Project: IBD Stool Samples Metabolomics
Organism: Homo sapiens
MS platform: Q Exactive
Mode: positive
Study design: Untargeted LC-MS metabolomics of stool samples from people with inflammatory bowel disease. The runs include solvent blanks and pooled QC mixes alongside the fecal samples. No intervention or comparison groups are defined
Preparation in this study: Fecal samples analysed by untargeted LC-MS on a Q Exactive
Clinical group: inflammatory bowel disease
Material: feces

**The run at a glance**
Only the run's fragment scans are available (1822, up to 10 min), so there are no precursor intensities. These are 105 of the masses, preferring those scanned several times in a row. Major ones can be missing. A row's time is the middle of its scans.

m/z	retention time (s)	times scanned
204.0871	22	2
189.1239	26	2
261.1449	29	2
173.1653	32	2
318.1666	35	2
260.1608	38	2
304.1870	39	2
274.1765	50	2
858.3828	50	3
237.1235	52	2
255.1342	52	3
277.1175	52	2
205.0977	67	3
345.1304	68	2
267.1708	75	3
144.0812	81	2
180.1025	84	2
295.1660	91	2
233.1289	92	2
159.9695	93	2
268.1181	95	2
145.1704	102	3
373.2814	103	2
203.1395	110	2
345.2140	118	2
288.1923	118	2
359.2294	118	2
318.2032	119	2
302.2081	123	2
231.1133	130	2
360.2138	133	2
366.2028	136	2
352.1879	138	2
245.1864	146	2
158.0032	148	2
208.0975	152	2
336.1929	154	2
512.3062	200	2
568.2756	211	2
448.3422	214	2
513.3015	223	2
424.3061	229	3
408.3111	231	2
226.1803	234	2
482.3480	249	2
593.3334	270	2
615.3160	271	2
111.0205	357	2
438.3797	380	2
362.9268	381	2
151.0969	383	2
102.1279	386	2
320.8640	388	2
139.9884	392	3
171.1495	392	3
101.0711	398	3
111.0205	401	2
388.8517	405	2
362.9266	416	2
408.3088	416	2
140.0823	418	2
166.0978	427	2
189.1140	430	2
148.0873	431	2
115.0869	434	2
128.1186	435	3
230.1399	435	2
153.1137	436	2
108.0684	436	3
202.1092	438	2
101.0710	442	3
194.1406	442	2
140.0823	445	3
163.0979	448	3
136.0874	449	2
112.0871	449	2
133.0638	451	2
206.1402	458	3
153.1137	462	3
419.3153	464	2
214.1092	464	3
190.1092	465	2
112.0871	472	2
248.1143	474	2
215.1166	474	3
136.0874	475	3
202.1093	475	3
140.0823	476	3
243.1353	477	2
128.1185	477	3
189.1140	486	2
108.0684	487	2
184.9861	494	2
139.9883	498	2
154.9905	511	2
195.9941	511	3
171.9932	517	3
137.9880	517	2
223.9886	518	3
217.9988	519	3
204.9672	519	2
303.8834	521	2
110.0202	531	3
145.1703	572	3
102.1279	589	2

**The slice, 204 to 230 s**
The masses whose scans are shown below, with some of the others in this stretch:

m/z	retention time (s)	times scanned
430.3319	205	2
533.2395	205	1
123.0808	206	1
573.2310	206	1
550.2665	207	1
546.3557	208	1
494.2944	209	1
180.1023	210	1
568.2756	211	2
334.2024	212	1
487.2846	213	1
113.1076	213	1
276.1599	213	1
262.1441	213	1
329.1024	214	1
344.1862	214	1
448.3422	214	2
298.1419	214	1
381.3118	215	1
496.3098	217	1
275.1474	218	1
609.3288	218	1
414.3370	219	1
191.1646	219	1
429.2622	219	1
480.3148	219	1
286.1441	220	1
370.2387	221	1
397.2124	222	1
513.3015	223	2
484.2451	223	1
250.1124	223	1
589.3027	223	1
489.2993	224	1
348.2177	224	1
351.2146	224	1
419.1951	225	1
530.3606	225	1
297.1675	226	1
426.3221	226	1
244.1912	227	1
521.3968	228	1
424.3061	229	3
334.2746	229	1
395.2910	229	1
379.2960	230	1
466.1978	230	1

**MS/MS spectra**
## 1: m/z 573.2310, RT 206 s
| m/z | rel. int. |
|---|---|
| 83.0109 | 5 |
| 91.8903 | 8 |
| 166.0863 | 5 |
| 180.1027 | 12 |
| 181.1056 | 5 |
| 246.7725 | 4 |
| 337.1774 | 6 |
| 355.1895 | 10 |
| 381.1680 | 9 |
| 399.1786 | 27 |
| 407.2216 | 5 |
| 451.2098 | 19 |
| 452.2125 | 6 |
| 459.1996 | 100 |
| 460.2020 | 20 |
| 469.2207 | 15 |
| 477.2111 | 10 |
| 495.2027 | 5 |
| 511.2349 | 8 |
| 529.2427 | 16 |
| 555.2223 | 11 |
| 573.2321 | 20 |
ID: C28H38NaO11+; most likely C28H38O11 as [M+Na]+. No structure assigned. This ion alone may not settle the call. (p = 0.71).
Fragment ions: 83.0109 C2H4NaO2+; 337.1774 C20H26NaO3+; 355.1895 C20H28NaO4+; 381.1680 C21H26NaO5+; 399.1786 C21H28NaO6+; 451.2098 C25H32NaO6+; 459.1996 C23H32NaO8+; 469.2207 C25H34NaO7+; 495.2027 C28H31O8+; 529.2427 C27H38NaO9+ (CO2 lost); 555.2223 C28H36NaO10+ (H2O lost); 573.2321 precursor

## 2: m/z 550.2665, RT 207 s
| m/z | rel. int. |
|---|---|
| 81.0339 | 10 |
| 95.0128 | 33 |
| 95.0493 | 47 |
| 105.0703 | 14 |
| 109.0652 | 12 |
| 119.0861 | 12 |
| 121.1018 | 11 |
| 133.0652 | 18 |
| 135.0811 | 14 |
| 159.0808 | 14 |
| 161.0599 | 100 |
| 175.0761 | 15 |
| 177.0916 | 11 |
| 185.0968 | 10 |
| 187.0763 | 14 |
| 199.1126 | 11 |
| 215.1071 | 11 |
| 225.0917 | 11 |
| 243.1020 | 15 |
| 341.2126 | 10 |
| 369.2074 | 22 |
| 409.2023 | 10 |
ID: C28H40NO10+; most likely C28H36O10 as [M+NH4]+. No structure assigned. (p = 0.76).
Possible structures for C28H36O10 [M+NH4]+ (probability): Nomilinic acid, CC(=O)OC(CC(=O)O)C1(C)C(C(C)(C)O)CC(=O)C2(C)C1CCC1(C)C(c3ccoc3)OC(=O)C3OC312 (17%); CC(=O)OC1CC2C(C)(C)OC(=O)CC(O)C2(C)C2C(O)CC3(C)C(c4ccoc4)OC(=O)C4OC43C12C (3%); other (80%)
Fragment ions: 81.0339 C5H5O+; 95.0128 C5H3O2+; 95.0493 C6H7O+; 105.0703 C8H9+; 109.0652 C7H9O+; 119.0861 C9H11+; 121.1018 C9H13+; 133.0652 C9H9O+; 135.0811 C9H11O+; 159.0808 C11H11O+; 161.0599 C10H9O2+; 175.0761 C11H11O2+; 177.0916 C11H13O2+; 185.0968 C13H13O+; 187.0763 C12H11O2+; 199.1126 C14H15O+; 215.1071 C14H15O2+; 225.0917 C15H13O2+; 243.1020 C15H15O3+; 341.2126 C22H29O3+; 369.2074 C23H29O4+; 409.2023 C25H29O5+

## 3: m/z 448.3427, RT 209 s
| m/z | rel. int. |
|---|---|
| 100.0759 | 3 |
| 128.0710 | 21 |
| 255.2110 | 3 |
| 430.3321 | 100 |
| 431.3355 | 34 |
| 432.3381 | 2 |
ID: The ion is C27H46NO4+. (p = 1.00).
Fragment ions: 128.0710 C6H10NO2+; 430.3321 C27H44NO3+ (H2O lost)

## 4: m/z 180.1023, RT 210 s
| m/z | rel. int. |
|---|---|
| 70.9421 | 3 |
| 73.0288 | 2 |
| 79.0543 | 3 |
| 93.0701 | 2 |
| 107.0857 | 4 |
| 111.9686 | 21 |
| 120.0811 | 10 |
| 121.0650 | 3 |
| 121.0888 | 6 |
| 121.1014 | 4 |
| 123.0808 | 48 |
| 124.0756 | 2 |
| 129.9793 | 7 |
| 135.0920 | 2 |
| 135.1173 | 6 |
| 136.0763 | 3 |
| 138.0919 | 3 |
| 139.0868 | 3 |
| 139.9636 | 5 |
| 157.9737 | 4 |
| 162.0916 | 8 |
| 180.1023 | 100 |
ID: The ion is C10H14NO2+. (p = 1.00).
Fragment ions: 73.0288 C3H5O2+; 79.0543 C6H7+; 93.0701 C7H9+ (C3H5NO2 lost); 107.0857 C8H11+ (C2H3NO2 lost); 120.0811 C8H10N+ (C2H4O2 lost); 121.0650 C8H9O+ (C2H5NO lost); 121.0888 C8H11N+•; 121.1014 C9H13+ (CHNO2 lost); 123.0808 C8H11O+ (C2H3NO lost); 124.0756 C7H10NO+ (C3H4O lost); 136.0763 C8H10NO+ (C2H4O lost); 138.0919 C8H12NO+ (C2H2O lost); 162.0916 C10H12NO+ (H2O lost); 180.1023 precursor

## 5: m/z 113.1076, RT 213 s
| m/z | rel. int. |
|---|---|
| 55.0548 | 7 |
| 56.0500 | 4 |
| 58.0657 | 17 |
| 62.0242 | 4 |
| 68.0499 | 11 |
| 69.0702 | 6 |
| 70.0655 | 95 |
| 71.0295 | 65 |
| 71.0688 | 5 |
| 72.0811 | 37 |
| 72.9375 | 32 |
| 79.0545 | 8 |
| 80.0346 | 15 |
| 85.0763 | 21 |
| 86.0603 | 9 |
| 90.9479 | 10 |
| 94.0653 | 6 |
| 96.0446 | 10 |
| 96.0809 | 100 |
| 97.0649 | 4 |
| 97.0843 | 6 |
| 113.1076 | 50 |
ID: The ion is C6H13N2+. (p = 1.00).
Fragment ions: 55.0548 C4H7+ (C2H6N2 lost); 58.0657 C3H8N+ (C3H5N lost); 68.0499 C4H6N+ (C2H7N lost); 69.0702 C5H9+ (CH4N2 lost); 70.0655 C4H8N+ (C2H5N lost); 72.0811 C4H10N+ (C2H3N lost); 85.0763 C4H9N2+ (C2H4 lost); 96.0809 C6H10N+ (NH3 lost); 113.1076 precursor

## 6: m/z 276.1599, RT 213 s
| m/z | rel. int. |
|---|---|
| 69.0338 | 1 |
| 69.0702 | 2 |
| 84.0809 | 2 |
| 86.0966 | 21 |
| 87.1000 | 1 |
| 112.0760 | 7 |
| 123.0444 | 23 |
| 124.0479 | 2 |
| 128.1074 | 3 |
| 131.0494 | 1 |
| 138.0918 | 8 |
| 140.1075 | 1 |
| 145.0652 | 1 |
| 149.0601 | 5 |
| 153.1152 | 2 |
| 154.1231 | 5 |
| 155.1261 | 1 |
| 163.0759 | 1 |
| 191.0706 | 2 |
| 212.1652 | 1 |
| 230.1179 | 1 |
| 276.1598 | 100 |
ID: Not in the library, but it fragments like Piperanine (O=C(C=CCCc1ccc2c(c1)OCO2)N1CCCCC1) offset by -12.0000 = -C. That gives C16H21NO3 ([M+H]+). The scaffold is a hypothesis.
Fragment ions: 69.0702 C5H9+; 84.0809 C5H10N+; 86.0966 C5H12N+; 112.0760 C6H10NO+; 123.0444 C7H7O2+; 128.1074 C7H14NO+; 131.0494 C9H7O+; 138.0918 C8H12NO+; 140.1075 C8H14NO+; 145.0652 C10H9O+; 149.0601 C9H9O2+; 154.1231 C9H16NO+; 163.0759 C10H11O2+; 191.0706 C11H11O3+ (C5H11N lost); 276.1598 precursor

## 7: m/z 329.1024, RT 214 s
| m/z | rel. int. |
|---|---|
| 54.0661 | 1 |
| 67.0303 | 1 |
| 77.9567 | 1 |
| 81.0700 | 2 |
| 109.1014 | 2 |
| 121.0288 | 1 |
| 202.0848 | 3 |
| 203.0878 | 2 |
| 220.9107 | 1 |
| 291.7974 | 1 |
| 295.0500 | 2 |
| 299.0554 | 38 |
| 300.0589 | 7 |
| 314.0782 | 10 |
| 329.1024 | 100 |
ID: C18H17O6+; most likely C18H16O6 as [M+H]+. No structure assigned. (p = 0.95). Likely class: Flavonoids.
Possible structures for C18H16O6 [M+H]+ (probability): COc1cc(OC)c2c(=O)cc(-c3ccc(O)cc3)oc2c1OC (in silico) (20%); 2-(4-hydroxyphenyl)-6,7,8-trimethoxychromen-4-one, COc1cc2c(=O)cc(-c3ccc(O)cc3)oc2c(OC)c1OC (3%); other (77%)
Fragment ions: 81.0700 C6H9+; 299.0554 C16H11O6+ (C2H6 lost); 314.0782 C17H14O6+•; 329.1024 precursor

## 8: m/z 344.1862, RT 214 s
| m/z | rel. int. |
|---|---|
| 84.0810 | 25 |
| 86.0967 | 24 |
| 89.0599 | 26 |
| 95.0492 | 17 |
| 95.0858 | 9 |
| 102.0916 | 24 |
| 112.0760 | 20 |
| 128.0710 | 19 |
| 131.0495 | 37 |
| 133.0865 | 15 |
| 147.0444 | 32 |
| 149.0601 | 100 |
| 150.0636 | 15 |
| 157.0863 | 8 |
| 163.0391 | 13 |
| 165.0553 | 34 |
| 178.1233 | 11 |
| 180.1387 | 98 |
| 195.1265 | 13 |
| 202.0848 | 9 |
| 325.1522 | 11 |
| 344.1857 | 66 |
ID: The ion is C20H26NO4+. (p = 0.97).
Fragment ions: 84.0810 C5H10N+; 86.0967 C5H12N+; 95.0492 C6H7O+; 95.0858 C7H11+; 102.0916 C5H12NO+; 112.0760 C6H10NO+; 128.0710 C6H10NO2+; 131.0495 C9H7O+; 147.0444 C9H7O2+; 149.0601 C9H9O2+; 157.0863 C8H13O3+; 163.0391 C9H7O3+; 165.0553 C9H9O3+; 178.1233 C11H16NO+; 180.1387 C11H18NO+; 195.1265 C11H17NO2+•; 344.1857 precursor

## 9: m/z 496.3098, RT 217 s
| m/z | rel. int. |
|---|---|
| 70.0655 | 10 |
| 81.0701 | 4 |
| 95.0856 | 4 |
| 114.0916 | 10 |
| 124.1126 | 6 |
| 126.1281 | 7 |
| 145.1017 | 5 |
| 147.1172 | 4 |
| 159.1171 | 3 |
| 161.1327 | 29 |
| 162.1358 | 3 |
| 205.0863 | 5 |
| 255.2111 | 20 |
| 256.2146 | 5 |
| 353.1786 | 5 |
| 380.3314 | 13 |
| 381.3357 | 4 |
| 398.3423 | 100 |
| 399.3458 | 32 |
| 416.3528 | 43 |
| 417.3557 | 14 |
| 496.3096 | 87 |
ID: C27H46NO5S+; most likely C27H45NO5S as [M+H]+. No structure assigned. (p = 0.98). Likely class: Steroids and steroid derivatives.
Possible structures for C27H45NO5S [M+H]+ (probability): CC1CCC2(NC1)OC1CC3C4CCC5CC(OS(=O)(=O)O)CCC5(C)C4CCC3(C)C1C2C (in silico) (19%); other (81%)
Fragment ions: 70.0655 C4H8N+; 81.0701 C6H9+; 114.0916 C6H12NO+; 124.1126 C8H14N+; 126.1281 C8H16N+; 145.1017 C11H13+; 161.1327 C12H17+; 205.0863 C12H13O3+; 255.2111 C19H27+; 353.1786 C19H29O4S+; 398.3423 C27H44NO+ (H2O4S lost); 416.3528 C27H46NO2+ (SO3 lost); 496.3096 precursor

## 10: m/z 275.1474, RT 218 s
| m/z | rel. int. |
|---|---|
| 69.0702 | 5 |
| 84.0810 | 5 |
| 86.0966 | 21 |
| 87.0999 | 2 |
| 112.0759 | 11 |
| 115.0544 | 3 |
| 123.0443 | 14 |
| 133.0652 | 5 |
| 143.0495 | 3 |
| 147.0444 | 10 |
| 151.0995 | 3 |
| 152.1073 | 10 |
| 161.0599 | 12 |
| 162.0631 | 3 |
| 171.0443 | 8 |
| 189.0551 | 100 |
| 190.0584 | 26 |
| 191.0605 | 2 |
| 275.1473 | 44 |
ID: Tentatively O=C(C=CC=Cc1ccc(O)c(O)c1)N1CCCCC1 (C16H19NO3, [M+H]+). The selected precursor is its M+1 isotope peak. (p = 0.51)

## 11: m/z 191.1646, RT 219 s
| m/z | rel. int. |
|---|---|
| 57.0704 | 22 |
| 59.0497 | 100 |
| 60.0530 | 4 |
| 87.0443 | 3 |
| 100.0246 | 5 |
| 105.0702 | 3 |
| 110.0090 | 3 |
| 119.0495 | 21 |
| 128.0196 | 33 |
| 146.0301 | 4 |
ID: C10H23O3+; most likely C10H22O3 as [M+H]+. No structure assigned. (p = 0.90). Likely class: Organooxygen compounds.
Possible structures for C10H22O3 [M+H]+ (probability): 1-(1-butoxypropan-2-yloxy)propan-2-ol, CCCCOCC(C)OCC(C)O (27%); 2-(2-butoxypropoxy)propan-1-ol, CCCCOC(C)COC(C)CO (5%); 3-(3-butoxypropoxy)propan-1-ol, CCCCOCCCOCCCO (in silico) (3%); 1-(2-butoxypropoxy)propan-2-ol, CCCCOC(C)COCC(C)O (3%); other (62%)
Fragment ions: 57.0704 C4H9+; 59.0497 C3H7O+

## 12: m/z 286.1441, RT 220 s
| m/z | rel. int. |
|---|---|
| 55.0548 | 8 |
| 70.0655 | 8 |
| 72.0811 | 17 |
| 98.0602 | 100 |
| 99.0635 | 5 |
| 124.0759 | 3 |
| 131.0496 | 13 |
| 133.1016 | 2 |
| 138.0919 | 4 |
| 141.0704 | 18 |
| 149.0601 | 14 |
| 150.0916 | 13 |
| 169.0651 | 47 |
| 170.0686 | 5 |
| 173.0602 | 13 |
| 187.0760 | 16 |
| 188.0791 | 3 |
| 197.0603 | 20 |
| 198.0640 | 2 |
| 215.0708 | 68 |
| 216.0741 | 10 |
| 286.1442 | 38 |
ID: C17H20NO3+; most likely C17H19NO3 as [M+H]+. No structure assigned. (p = 0.98).
Possible structures for C17H19NO3 [M+H]+ (probability): O=C(C=CC=CC=Cc1ccc(O)c(O)c1)N1CCCC1 (in silico) (17%); other (83%)
Fragment ions: 55.0548 C4H7+; 70.0655 C4H8N+; 72.0811 C4H10N+; 98.0602 C5H8NO+; 131.0496 C9H7O+; 138.0919 C8H12NO+; 141.0704 C11H9+; 149.0601 C9H9O2+; 150.0916 C9H12NO+; 169.0651 C12H9O+; 173.0602 C11H9O2+; 187.0760 C12H11O2+ (C5H9NO lost); 197.0603 C13H9O2+ (C4H11NO lost); 215.0708 C13H11O3+ (C4H9N lost); 286.1442 precursor

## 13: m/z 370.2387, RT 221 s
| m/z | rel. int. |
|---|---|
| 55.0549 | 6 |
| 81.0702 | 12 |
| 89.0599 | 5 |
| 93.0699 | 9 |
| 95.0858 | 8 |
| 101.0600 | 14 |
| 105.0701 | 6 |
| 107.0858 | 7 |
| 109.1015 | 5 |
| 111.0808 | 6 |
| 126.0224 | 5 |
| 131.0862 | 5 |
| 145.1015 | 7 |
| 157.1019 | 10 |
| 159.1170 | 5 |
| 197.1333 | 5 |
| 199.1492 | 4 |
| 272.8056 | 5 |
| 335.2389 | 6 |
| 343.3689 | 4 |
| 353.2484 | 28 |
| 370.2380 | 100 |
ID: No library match. Formula: undetermined. Low-mass fragments fit 159.1170 C12H15+, 157.1019 C12H13+, 145.1015 C11H13+, 131.0862 C10H11+, 111.0808 C7H11O+, 109.1015 C8H13+, 107.0858 C8H11+, 105.0701 C8H9+, 101.0600 C5H9O2+, 95.0858 C7H11+, 93.0699 C7H9+, 89.0599 C4H9O2+, 81.0702 C6H9+, 55.0549 C4H7+.

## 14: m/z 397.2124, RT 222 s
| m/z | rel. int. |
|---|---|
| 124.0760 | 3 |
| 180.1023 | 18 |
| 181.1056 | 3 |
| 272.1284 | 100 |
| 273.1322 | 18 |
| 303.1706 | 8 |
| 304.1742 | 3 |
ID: The ion is C23H29N2O4+. (p = 0.97).
Fragment ions: 180.1023 C10H14NO2+; 272.1284 C16H18NO3+; 303.1706 C17H23N2O3+ (C6H6O lost)

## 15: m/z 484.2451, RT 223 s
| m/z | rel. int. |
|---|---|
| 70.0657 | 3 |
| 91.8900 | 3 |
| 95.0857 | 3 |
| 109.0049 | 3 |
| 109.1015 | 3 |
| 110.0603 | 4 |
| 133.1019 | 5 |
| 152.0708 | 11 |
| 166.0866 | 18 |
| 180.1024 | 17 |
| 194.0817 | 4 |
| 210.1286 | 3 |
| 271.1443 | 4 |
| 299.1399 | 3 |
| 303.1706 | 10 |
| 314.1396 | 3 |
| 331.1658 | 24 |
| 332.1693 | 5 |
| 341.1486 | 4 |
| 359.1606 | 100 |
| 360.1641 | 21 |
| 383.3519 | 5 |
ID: C26H34N3O6+; most likely C26H33N3O6 as [M+H]+. No structure assigned. (p = 0.93). Likely class: Tetrapyrroles and derivatives.
Fragment ions: 110.0603 C6H8NO+; 133.1019 C10H13+; 152.0708 C8H10NO2+; 166.0866 C9H12NO2+; 180.1024 C10H14NO2+; 271.1443 C16H19N2O2+; 303.1706 C17H23N2O3+; 331.1658 C18H23N2O4+; 359.1606 C19H23N2O5+

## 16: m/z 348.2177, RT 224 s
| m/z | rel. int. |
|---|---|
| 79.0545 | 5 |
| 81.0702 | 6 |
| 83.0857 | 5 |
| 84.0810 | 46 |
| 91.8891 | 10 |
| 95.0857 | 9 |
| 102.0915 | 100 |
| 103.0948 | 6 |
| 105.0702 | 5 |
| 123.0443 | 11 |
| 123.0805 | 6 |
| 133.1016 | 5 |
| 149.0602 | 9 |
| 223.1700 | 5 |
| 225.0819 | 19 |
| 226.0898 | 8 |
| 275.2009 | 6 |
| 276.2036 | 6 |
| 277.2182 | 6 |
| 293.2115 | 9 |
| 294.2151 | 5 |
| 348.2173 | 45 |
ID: The ion is C20H30NO4+. (p = 0.91).
Fragment ions: 79.0545 C6H7+; 81.0702 C6H9+; 83.0857 C6H11+; 84.0810 C5H10N+; 95.0857 C7H11+; 102.0915 C5H12NO+; 105.0702 C8H9+; 123.0443 C7H7O2+; 123.0805 C8H11O+; 133.1016 C10H13+; 149.0602 C9H9O2+; 223.1700 C14H23O2+; 275.2009 C18H27O2+ (C2H3NO2 lost); 293.2115 C18H29O3+ (C2HNO lost); 348.2173 precursor

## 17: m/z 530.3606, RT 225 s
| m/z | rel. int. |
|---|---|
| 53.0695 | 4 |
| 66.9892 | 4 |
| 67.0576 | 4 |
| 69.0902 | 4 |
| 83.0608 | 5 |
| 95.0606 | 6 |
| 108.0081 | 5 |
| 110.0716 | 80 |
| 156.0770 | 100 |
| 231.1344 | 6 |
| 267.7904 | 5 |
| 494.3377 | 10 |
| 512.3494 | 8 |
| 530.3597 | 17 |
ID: Level 2: His-CDCA | C30H47N3O5 | [M+H]+ | CC(CCC(=O)NC(Cc1c[nH]cn1)C(=O)O)C1CCC2C3C(O)CC4CC(O)CCC4(C)C3CCC12C Ambiguous: His-HDCA (CC(CCC(=O)NC(Cc1c[nH]cn1)C(=O)O)C1CCC2C3CC(O)C4CC(O)CCC4(C)C3CCC12C) fits too.
Fragment ions: 83.0608 C4H7N2+; 95.0606 C5H7N2+; 110.0716 C5H8N3+; 156.0770 C6H10N3O2+; 494.3377 C30H44N3O3+ (2 H2O lost); 512.3494 C30H46N3O4+ (H2O lost); 530.3597 precursor

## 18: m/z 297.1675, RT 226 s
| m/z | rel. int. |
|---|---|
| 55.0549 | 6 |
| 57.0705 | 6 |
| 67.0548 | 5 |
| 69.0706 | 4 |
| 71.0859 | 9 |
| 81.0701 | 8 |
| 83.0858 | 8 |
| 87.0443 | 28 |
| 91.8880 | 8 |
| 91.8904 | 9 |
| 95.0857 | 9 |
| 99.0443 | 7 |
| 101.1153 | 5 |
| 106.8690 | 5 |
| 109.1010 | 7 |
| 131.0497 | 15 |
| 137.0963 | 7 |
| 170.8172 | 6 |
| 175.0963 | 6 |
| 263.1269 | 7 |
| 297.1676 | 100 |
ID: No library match. Ranked ion formulas (unconfirmed): C14H26NaO5+ 0.09. Low-mass fragments fit 109.1010 C8H13+, 99.0443 C5H7O2+, 95.0857 C7H11+, 87.0443 C4H7O2+, 83.0858 C6H11+, 81.0701 C6H9+, 71.0859 C5H11+, 69.0706 C5H9+, 67.0548 C5H7+, 57.0705 C4H9+, 55.0549 C4H7+.

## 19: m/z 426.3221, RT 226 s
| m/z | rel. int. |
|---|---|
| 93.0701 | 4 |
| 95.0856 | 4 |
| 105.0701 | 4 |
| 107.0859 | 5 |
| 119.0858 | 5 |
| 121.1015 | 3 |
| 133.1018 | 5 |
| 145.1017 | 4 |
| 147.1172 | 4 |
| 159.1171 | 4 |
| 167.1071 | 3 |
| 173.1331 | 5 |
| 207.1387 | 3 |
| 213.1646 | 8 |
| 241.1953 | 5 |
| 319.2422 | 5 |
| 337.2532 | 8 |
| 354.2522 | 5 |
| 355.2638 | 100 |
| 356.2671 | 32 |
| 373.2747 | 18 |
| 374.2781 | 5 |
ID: [M+NH4]+ of C24H40O5: cholic acid, CC(CCC(=O)O)C1CCC2C3C(O)CC4CC(O)CCC4(C)C3CC(O)C12C, or an isomer much like it. (p = 0.98). Likely class: Steroids and steroid derivatives.
Possible structures for C24H40O5 [M+NH4]+ (probability): cholic acid, CC(CCC(=O)O)C1CCC2C3C(O)CC4CC(O)CCC4(C)C3CC(O)C12C (45%); Muricholic acid, CC(CCC(=O)O)C1CCC2C3C(O)C(O)C4CC(O)CCC4(C)C3CCC12C (10%); CC(CCC(=O)O)C1C(O)CC2C3C(O)CC4CCCCC4(C)C3CC(O)C21C (7%); CC(CCC(=O)O)C1CC(O)C2C3CCC4CC(O)CCC4(C)C3C(O)CC12C (5%); 1,3,12-Trihydroxycholan-24-oic acid, CC(CCC(=O)O)C1CCC2C3CCC4CC(O)CC(O)C4(C)C3CC(O)C12C (4%); other (29%)
Fragment ions: 107.0859 C8H11+; 119.0858 C9H11+; 133.1018 C10H13+; 145.1017 C11H13+; 173.1331 C13H17+; 213.1646 C16H21+; 337.2532 C24H33O+; 355.2638 C24H35O2+; 373.2747 C24H37O3+ (2 H2O + NH3 lost)

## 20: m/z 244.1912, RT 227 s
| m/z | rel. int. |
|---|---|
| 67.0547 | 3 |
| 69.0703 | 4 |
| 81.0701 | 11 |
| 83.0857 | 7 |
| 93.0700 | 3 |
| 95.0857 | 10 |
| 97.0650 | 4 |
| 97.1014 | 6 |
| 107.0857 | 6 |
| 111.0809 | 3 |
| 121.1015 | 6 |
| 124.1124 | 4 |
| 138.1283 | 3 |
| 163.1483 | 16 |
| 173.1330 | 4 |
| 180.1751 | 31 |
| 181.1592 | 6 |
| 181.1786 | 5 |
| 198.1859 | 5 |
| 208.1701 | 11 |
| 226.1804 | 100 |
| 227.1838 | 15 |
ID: C13H26NO3+; most likely C13H25NO3 as [M+H]+. No structure assigned. (p = 0.98). Likely class: Fatty Acyls.
Possible structures for C13H25NO3 [M+H]+ (probability): 13-amino-13-oxotridecanoic acid, NC(=O)CCCCCCCCCCCC(=O)O (in silico) (21%); other (79%)
Fragment ions: 81.0701 C6H9+; 83.0857 C6H11+; 95.0857 C7H11+; 97.1014 C7H13+; 107.0857 C8H11+; 121.1015 C9H13+; 163.1483 C12H19+; 173.1330 C13H17+; 180.1751 C12H22N+ (CH2O2 + H2O lost); 181.1592 C12H21O+ (CH5NO2 lost); 198.1859 C12H24NO+ (CH2O2 lost); 208.1701 C13H22NO+ (2 H2O lost); 226.1804 C13H24NO2+ (H2O lost)

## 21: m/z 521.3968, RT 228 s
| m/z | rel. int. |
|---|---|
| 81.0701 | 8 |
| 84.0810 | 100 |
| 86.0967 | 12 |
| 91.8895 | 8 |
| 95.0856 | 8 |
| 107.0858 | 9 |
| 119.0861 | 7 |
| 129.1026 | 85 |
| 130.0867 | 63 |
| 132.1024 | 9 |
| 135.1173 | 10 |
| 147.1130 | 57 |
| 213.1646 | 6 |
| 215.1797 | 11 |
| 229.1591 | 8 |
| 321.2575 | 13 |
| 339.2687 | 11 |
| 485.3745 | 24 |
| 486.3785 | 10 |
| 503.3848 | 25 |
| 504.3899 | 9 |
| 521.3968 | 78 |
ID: C30H53N2O5+; most likely C30H52N2O5 as [M+H]+. No structure assigned. (p = 0.96). Likely class: Steroids and steroid derivatives.
Fragment ions: 81.0701 C6H9+; 84.0810 C5H10N+; 86.0967 C5H12N+; 95.0856 C7H11+; 107.0858 C8H11+; 119.0861 C9H11+; 129.1026 C6H13N2O+; 130.0867 C6H12NO2+; 132.1024 C6H14NO2+; 135.1173 C10H15+; 147.1130 C6H15N2O2+; 213.1646 C16H21+; 215.1797 C16H23+; 229.1591 C16H21O+; 485.3745 C30H49N2O3+ (2 H2O lost); 503.3848 C30H51N2O4+ (H2O lost); 521.3968 precursor

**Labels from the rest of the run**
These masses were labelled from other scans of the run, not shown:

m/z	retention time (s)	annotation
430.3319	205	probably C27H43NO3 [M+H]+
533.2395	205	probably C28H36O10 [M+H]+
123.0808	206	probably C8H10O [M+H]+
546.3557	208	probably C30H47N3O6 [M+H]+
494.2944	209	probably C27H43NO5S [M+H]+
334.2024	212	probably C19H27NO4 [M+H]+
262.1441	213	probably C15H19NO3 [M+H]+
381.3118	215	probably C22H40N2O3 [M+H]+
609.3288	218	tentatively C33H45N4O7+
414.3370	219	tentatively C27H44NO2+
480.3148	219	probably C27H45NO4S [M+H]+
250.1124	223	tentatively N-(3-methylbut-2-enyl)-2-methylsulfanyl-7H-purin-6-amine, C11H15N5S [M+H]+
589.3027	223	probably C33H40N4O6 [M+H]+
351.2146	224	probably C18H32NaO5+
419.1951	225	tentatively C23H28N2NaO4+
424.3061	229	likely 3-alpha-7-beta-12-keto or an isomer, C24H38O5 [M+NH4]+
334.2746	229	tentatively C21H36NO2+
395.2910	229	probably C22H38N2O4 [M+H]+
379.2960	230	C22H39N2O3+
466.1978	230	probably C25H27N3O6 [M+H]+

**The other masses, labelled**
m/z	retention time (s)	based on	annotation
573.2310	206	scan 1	probably C28H38O11 [M+Na]+
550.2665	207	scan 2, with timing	probably [M+NH4]+ of the molecule that gives 533.2395 (C28H36O10)
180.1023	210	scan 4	C10H14NO2+
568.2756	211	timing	probably [M+NH4]+ of the molecule that gives 573.2310 (C28H38O11)
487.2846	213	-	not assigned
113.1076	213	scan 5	C6H13N2+
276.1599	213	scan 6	probably C16H21NO3 [M+H]+
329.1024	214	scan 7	probably C18H16O6 [M+H]+
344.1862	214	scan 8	C20H26NO4+
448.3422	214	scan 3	C27H46NO4+
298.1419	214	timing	probably [M+Na]+ of the molecule that gives 276.1599 (C16H21NO3)
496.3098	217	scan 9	probably C27H45NO5S [M+H]+
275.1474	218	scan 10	perhaps an isotope peak of C16H20NO3+
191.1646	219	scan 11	probably C10H22O3 [M+H]+
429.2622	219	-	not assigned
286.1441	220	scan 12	probably C17H19NO3 [M+H]+
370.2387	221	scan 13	not assigned
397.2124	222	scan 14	C23H29N2O4+
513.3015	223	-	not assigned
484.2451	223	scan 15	probably C26H33N3O6 [M+H]+
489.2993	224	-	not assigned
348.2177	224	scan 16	C20H30NO4+
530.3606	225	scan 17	putatively His-CDCA or an isomer, C30H47N3O5 [M+H]+
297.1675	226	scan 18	not assigned
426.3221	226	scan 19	cholic acid or an isomer, C24H40O5 [M+NH4]+
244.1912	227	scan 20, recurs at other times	probably C13H25NO3 [M+H]+ (perhaps background, or a peak's tail)
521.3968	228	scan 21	probably C30H52N2O5 [M+H]+

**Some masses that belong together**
- At 205 s, 2 masses probably come from one molecule, C28H36O10: 533.2395 [M+H]+ and 550.2665 [M+NH4]+.
- At 206 s, 2 masses probably come from one molecule, C28H38O11: 573.2310 [M+Na]+ and 568.2756 [M+NH4]+.
- At 213 s, 2 masses probably come from one molecule, C16H21NO3: 276.1599 [M+H]+ and 298.1419 [M+Na]+.